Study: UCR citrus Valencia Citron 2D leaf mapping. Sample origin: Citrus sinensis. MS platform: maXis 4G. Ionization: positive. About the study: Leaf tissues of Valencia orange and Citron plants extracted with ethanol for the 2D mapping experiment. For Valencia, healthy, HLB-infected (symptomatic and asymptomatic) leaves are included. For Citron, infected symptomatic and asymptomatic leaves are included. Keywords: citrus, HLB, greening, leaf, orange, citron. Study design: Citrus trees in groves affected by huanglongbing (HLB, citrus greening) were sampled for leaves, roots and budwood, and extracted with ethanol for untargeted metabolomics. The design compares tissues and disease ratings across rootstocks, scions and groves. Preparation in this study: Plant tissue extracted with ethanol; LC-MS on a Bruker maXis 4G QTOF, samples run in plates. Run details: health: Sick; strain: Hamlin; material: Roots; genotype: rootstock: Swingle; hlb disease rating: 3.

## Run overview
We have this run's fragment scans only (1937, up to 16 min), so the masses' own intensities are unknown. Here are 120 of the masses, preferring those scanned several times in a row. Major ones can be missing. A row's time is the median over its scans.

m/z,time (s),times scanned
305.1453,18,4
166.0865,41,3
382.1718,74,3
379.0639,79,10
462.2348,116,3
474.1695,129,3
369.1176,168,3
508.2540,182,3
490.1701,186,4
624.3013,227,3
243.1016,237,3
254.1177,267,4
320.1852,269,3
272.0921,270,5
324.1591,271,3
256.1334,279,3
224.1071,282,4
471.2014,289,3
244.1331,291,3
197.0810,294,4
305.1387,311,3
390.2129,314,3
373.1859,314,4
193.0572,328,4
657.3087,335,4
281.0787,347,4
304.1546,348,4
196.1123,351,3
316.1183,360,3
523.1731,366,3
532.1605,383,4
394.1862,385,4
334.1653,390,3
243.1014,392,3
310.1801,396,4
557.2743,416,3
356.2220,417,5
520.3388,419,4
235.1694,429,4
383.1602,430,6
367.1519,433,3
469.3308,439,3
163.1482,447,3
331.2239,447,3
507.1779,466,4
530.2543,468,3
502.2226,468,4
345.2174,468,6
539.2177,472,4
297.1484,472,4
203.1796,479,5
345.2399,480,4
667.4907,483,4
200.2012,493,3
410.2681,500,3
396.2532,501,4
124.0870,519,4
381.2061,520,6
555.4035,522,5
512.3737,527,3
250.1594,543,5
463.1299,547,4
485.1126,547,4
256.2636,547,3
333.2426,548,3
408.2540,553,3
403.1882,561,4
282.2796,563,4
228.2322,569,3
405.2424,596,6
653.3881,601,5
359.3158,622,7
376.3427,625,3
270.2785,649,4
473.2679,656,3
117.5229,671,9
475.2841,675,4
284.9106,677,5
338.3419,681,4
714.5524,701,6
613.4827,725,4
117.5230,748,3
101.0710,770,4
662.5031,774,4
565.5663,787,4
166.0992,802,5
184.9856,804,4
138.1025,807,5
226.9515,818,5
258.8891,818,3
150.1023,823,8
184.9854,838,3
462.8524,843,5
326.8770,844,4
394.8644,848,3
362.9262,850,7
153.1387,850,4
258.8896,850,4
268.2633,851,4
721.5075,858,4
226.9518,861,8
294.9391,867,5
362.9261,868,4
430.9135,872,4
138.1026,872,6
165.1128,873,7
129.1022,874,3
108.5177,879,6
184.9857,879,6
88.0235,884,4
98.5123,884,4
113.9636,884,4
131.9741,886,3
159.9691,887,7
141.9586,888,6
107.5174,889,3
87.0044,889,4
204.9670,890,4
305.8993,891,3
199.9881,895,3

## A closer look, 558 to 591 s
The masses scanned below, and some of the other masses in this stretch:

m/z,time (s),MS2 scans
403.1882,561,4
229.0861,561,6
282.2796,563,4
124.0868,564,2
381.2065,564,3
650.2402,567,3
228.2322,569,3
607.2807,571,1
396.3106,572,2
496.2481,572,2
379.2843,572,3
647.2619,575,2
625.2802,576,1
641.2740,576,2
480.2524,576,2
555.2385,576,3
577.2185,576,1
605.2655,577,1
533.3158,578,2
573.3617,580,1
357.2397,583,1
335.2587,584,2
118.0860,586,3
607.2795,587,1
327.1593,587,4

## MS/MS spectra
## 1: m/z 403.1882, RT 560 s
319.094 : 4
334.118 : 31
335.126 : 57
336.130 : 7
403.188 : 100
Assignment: Likely formula C24H28O4 ([M+Na]+, ion C24H28NaO4+). Estimated probability 0.98.
Possible structures for C24H28O4 [M+Na]+ (probability):
- 0.26 Ponfolin, C=CC(C)(C)Oc1c2c(c(C(C)(C)C=C)c3oc(=O)ccc13)OC(C)(C)C=C2
- 0.04 Clausarin, C=CC(C)(C)c1cc2c(O)c3c(c(C(C)(C)C=C)c2oc1=O)OC(C)(C)C=C3
- 0.70 not listed
Fragment ions:
- 319.094: C18H16NaO4+ loss of C6H12
- 335.126: C19H20NaO4+ loss of C5H8
- 403.188: C24H28NaO4+ (precursor)

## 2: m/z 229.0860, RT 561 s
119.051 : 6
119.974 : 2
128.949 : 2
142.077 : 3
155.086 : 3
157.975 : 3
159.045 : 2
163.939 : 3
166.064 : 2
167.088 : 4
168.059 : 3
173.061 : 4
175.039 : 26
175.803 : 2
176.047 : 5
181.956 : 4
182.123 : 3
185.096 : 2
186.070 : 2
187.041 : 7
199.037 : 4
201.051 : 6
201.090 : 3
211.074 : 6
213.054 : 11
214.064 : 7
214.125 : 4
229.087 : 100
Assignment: Ion formula C14H13O3+; adduct and structure open. Estimated probability 0.99.
Possible structures (probability):
- 0.18 Seselin, CC1(C)C=Cc2c(ccc3ccc(=O)oc23)O1 as [M+H]+
- 0.12 Marmesin, CC(C)(O)C1Cc2cc3ccc(=O)oc3cc2O1 as [M+H-H2O]+
- 0.70 not listed
Fragment ions:
- 155.086: C12H11+ loss of C2H2O3
- 159.045: C10H7O2+ loss of C4H6O
- 175.039: C10H7O3+ loss of C4H6
- 185.096: C13H13O+ loss of CO2
- 201.090: C13H13O2+ loss of CO
- 211.074: C14H11O2+ loss of H2O
- 213.054: C13H9O3+ loss of CH4
- 229.087: C14H13O3+ (precursor)

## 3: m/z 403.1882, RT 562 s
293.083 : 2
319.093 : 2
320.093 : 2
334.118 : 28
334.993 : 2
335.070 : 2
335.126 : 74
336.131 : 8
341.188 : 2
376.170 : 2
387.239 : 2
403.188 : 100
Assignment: Likely formula C24H28O4 ([M+Na]+, ion C24H28NaO4+). Estimated probability 0.96.
Possible structures for C24H28O4 [M+Na]+ (probability):
- 0.26 Ponfolin, C=CC(C)(C)Oc1c2c(c(C(C)(C)C=C)c3oc(=O)ccc13)OC(C)(C)C=C2
- 0.04 Clausarin, C=CC(C)(C)c1cc2c(O)c3c(c(C(C)(C)C=C)c2oc1=O)OC(C)(C)C=C3
- 0.70 not listed
Fragment ions:
- 335.126: C19H20NaO4+ loss of C5H8
- 403.188: C24H28NaO4+ (precursor)

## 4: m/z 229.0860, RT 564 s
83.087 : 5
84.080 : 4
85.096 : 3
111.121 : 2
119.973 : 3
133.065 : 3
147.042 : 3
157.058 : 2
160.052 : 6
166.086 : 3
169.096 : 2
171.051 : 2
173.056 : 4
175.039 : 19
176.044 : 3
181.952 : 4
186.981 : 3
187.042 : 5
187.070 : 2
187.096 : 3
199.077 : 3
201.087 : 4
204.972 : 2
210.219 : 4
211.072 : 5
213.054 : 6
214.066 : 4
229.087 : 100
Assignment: By mass alone: 84.080 C5H10N+, 83.087 C6H11+. Possible markers: 84.080 (lysine or pipecolate immonium). No formula scored well. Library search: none.

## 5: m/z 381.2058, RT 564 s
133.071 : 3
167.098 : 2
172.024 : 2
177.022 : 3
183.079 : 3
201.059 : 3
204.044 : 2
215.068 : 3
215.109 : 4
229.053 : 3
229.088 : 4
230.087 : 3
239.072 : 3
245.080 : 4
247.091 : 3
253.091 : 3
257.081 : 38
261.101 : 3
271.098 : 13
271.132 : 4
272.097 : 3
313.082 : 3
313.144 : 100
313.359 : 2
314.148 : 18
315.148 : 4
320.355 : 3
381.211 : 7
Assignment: Elutes with scan 1, and together they fit one molecule, C24H28O4, as [M+Na]+ there and [M+H]+ here. That would make the ion C24H29O4+.
Possible structures for C24H28O4 [M+H]+ (probability):
- 0.48 Ponfolin, C=CC(C)(C)Oc1c2c(c(C(C)(C)C=C)c3oc(=O)ccc13)OC(C)(C)C=C2
- 0.06 Clausarin, C=CC(C)(C)c1cc2c(O)c3c(c(C(C)(C)C=C)c2oc1=O)OC(C)(C)C=C3
- 0.46 not listed
Fragment ions:
- 245.080: C14H13O4+ loss of C10H16
- 257.081: C15H13O4+ loss of C9H16
- 271.098: C16H15O4+ loss of C8H14
- 271.132: C17H19O3+ loss of C7H10O
- 313.144: C19H21O4+ loss of C5H8

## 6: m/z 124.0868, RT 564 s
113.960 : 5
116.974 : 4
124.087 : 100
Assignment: Ion formula probably C6H10N3+. This scan alone may not settle the call.

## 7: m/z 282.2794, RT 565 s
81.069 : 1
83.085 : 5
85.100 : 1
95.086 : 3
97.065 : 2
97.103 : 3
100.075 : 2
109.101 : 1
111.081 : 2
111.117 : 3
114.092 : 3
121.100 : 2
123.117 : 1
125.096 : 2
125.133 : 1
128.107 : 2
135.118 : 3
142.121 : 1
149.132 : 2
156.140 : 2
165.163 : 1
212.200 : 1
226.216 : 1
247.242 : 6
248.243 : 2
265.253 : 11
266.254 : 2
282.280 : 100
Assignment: A weak lead: FA 18:1 amide, C18H35NO, [M+H]+. Estimated probability 0.55.
Fragment ions:
- 81.069: C6H9+
- 83.085: C6H11+ loss of C12H25NO
- 85.100: C6H13+ loss of C12H23NO
- 95.086: C7H11+ loss of C11H25NO
- 97.065: C6H9O+ loss of C12H27N
- 97.103: C7H13+ loss of C11H23NO
- 100.075: C5H10NO+ loss of C13H26
- 109.101: C8H13+ loss of C10H23NO
- 111.081: C7H11O+ loss of C11H25N
- 111.117: C8H15+ loss of C10H21NO
- 114.092: C6H12NO+ loss of C12H24
- 121.100: C9H13+
- 123.117: C9H15+ loss of C9H21NO
- 125.096: C8H13O+ loss of C10H23N
- 125.133: C9H17+ loss of C9H19NO
- 128.107: C7H14NO+ loss of C11H22
- 142.121: C8H16NO+ loss of C10H20
- 149.132: C11H17+
- 156.140: C9H18NO+ loss of C9H18
- 165.163: C12H21+ loss of C6H15NO
- 212.200: C13H26NO+ loss of C5H10
- 226.216: C14H28NO+ loss of C4H8
- 247.242: C18H31+ loss of H2O + NH3
- 265.253: C18H33O+ loss of NH3
- 282.280: C18H36NO+ (precursor)

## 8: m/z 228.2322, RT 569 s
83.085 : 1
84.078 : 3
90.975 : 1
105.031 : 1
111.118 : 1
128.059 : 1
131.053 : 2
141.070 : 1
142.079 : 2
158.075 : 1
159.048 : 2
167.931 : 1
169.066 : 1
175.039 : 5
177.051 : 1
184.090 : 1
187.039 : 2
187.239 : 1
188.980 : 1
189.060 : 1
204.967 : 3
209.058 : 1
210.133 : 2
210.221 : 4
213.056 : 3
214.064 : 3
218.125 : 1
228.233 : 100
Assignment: Ion formula probably C14H30NO+.

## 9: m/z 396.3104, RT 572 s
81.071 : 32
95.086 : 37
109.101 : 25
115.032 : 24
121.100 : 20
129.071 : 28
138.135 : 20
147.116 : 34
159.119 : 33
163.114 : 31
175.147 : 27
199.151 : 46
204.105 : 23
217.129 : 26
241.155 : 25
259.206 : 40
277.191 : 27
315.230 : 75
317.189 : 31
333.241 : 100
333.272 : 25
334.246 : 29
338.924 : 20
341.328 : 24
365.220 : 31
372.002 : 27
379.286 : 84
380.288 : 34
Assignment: Ion formula probably C23H42NO4+. Some main peaks are unassigned, so the spectrum may be mixed.

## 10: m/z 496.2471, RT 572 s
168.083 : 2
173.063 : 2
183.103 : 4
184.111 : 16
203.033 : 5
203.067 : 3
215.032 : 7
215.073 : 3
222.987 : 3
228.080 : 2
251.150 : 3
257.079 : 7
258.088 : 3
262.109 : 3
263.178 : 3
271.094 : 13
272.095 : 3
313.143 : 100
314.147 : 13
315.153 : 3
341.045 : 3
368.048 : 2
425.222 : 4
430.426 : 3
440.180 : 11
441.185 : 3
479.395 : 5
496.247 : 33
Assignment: Ion formula probably C32H34NO4+. Estimated probability 0.77.
Fragment ions:
- 184.111: C13H14N+
- 203.033: C11H7O4+
- 215.032: C12H7O4+
- 257.079: C15H13O4+
- 271.094: C16H15O4+
- 313.143: C19H21O4+ loss of C13H13N
- 496.247: C32H34NO4+ (precursor)

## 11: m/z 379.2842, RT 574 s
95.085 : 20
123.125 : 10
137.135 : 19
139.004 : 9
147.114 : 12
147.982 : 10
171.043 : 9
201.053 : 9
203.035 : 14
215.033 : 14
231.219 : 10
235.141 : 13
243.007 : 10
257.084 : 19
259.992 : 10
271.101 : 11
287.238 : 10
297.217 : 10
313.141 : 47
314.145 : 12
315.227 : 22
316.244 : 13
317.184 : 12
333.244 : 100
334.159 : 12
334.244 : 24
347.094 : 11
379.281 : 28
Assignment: Ion formula probably C23H39O4+. Some main peaks are unassigned, so the spectrum may be mixed.

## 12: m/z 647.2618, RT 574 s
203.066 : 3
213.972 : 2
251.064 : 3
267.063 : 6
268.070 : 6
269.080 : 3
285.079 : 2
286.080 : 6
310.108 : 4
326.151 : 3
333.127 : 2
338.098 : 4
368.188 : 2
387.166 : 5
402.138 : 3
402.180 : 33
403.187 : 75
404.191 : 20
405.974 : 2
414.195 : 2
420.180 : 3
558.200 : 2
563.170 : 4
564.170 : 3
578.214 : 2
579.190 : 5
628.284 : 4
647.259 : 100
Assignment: Ion formula probably C38H40NaO8+. This ion alone may not settle the call. Estimated probability 0.67.
Fragment ions:
- 563.170: C32H28NaO8+ loss of C6H12
- 647.259: C38H40NaO8+ (precursor)

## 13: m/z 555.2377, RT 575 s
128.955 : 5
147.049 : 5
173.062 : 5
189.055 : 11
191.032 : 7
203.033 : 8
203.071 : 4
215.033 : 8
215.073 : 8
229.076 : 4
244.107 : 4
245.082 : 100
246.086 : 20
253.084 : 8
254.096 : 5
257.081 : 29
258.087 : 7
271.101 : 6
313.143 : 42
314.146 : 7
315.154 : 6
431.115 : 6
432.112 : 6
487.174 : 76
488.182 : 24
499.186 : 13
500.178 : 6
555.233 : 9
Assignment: Likely formula C34H34O7 ([M+H]+, ion C34H35O7+). Estimated probability 0.89.
Fragment ions:
- 189.055: C11H9O3+
- 203.033: C11H7O4+
- 203.071: C12H11O3+
- 215.033: C12H7O4+
- 245.082: C14H13O4+
- 253.084: C16H13O3+
- 257.081: C15H13O4+
- 313.143: C19H21O4+
- 431.115: C25H19O7+ loss of C9H16
- 487.174: C29H27O7+ loss of C5H8
- 555.233: C34H35O7+ (precursor)

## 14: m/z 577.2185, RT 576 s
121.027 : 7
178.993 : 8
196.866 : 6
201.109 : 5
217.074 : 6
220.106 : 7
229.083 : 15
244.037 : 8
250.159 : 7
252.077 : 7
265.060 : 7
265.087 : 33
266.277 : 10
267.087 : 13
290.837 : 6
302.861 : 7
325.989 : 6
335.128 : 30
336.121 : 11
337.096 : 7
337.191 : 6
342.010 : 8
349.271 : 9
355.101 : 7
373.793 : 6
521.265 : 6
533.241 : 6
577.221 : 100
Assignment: Appears at about the same time as scan 13, and the two masses fit one molecule, C34H34O7, as [M+H]+ there and [M+Na]+ here. So this ion is probably C34H34NaO7+.
Possible structures for C34H34O7 [M+Na]+ (probability):
- 0.11 C=CC(C)(C)c1c2c3c(c4ccc(=O)oc14)OC(C)(C=Cc1c(OC)ccc4ccc(=O)oc14)CC3CC(C)(C)O2
- 0.06 C=CC(C)(C)c1c2c3c(c4ccc(=O)oc14)OC(C)(C=Cc1cc4ccc(=O)oc4cc1OC)CC3CC(C)(C)O2 (in silico)
- 0.83 not listed
Fragment ions:
- 121.027: C5H6NaO2+
- 201.109: C8H18NaO4+
- 229.083: C12H14NaO3+
- 265.060: C18H10NaO+
- 265.087: C17H13O3+
- 267.087: C13H15O6+
- 577.221: C34H34NaO7+ (precursor)

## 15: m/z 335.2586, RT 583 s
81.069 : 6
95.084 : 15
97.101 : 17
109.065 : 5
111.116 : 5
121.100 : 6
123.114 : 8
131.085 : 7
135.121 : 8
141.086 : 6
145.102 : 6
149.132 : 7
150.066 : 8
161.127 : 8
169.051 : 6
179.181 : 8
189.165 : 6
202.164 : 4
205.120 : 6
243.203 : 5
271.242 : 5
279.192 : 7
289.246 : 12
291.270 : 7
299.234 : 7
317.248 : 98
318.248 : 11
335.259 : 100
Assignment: Ion formula probably C21H35O3+. Estimated probability 0.87.
Fragment ions:
- 81.069: C6H9+
- 97.101: C7H13+
- 109.065: C7H9O+
- 111.116: C8H15+
- 121.100: C9H13+
- 131.085: C10H11+
- 145.102: C11H13+ loss of C10H22O3
- 149.132: C11H17+ loss of C10H18O3
- 179.181: C13H23+ loss of C8H12O3
- 189.165: C14H21+ loss of C7H14O3
- 271.242: C20H31+ loss of CH2O2 + H2O
- 291.270: C20H35O+ loss of CO2
- 299.234: C21H31O+ loss of 2 H2O
- 317.248: C21H33O2+ loss of H2O
- 335.259: C21H35O3+ (precursor)

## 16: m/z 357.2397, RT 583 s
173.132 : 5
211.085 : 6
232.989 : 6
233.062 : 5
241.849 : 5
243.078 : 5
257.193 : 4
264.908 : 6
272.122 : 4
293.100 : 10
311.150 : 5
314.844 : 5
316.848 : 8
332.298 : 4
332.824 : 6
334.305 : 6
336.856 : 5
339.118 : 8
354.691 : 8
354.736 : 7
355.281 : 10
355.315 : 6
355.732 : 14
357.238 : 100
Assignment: Ion formula probably C21H34NaO3+. This ion alone may not settle the call.

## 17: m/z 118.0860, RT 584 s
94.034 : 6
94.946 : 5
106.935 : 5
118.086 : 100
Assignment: Ion formula C5H12NO2+; adduct and structure open.

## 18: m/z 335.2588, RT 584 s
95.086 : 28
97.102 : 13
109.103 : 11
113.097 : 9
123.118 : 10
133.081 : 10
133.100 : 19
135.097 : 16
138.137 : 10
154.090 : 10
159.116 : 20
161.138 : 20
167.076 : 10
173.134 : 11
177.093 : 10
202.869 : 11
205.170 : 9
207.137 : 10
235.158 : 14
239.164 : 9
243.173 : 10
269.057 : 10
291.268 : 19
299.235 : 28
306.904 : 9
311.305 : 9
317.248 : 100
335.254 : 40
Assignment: Ion formula C21H35O3+; adduct and structure open. Estimated probability 0.98.
Possible structures for C21H34O3 [M+H]+ (probability):
- 0.08 CC12CCC(O)CC1CCC1C2CCC2(C)C3CCC12OC(O)C3
- 0.06 CC(=O)C1(O)CCC2C3CCC4CC(O)CCC4(C)C3CCC21C
- 0.86 not listed
Fragment ions:
- 95.086: C7H11+
- 97.102: C7H13+
- 113.097: C7H13O+
- 123.118: C9H15+
- 133.100: C10H13+
- 159.116: C12H15+ loss of C9H20O3
- 173.134: C13H17+ loss of C8H18O3
- 207.137: C13H19O2+ loss of C8H16O
- 239.164: C14H23O3+ loss of C7H12
- 291.268: C20H35O+ loss of CO2
- 299.235: C21H31O+ loss of 2 H2O
- 317.248: C21H33O2+ loss of H2O
- 335.254: C21H35O3+ (precursor)

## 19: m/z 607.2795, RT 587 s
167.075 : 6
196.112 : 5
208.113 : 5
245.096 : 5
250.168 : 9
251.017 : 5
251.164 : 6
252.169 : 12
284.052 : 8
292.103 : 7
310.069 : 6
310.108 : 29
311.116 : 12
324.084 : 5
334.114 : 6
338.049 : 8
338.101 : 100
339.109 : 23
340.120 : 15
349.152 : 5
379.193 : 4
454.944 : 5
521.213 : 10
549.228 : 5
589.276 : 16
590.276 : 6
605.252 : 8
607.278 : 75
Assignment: Ion formula probably C37H39N2O6+. This scan alone may not settle the call. Estimated probability 0.72.
Fragment ions:
- 196.112: C14H14N+
- 208.113: C15H14N+
- 245.096: C18H13O+
- 251.164: C15H23O3+
- 310.069: C17H12NO5+
- 310.108: C18H16NO4+
- 311.116: C21H15N2O+
- 324.084: C18H14NO5+
- 338.101: C19H16NO5+
- 340.120: C19H18NO5+
- 549.228: C35H33O6+ loss of C2H6N2
- 607.278: C37H39N2O6+ (precursor)

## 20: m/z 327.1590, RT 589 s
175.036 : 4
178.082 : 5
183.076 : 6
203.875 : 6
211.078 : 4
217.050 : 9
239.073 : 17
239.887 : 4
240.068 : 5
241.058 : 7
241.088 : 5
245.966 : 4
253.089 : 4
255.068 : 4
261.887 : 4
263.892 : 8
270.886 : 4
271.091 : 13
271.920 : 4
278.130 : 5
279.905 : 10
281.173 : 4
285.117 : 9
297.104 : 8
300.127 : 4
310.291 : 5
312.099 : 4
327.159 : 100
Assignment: Ion formula probably C20H23O4+.

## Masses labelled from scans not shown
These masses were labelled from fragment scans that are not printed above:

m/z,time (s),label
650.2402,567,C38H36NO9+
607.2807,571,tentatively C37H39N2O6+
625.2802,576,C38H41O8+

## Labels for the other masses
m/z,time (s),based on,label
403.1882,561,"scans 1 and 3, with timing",probably [M+Na]+ of the molecule that gives 381.2065 (C24H28O4)
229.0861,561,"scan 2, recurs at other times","C14H13O3+ (perhaps background, or a peak's tail)"
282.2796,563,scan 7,"tentatively FA 18:1 amide, C18H35NO [M+H]+, usually a lab contaminant"
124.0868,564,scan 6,tentatively C6H10N3+
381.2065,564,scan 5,probably C24H28O4 [M+H]+
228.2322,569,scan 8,tentatively C14H30NO+
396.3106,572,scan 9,tentatively C23H42NO4+ (the spectrum may be mixed)
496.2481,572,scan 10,tentatively C32H34NO4+
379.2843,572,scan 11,tentatively C23H39O4+ (the spectrum may be mixed)
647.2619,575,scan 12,tentatively C38H40NaO8+
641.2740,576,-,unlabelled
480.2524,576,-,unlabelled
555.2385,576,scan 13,probably C34H34O7 [M+H]+
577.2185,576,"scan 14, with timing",probably [M+Na]+ of the molecule that gives 555.2385 (C34H34O7)
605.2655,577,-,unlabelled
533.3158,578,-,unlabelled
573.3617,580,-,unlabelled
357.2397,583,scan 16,tentatively C21H34NaO3+
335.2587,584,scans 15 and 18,tentatively C21H35O3+
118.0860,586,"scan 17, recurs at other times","probably C5H12NO2+ (perhaps background, or a peak's tail)"
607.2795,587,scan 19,tentatively C37H39N2O6+
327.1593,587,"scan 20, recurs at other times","tentatively C20H23O4+ (perhaps background, or a peak's tail)"

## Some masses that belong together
- At 564 s, 2 masses probably come from one molecule, C24H28O4: 381.2065 [M+H]+ and 403.1882 [M+Na]+.
- At 576 s, 2 masses probably come from one molecule, C34H34O7: 555.2385 [M+H]+ and 577.2185 [M+Na]+.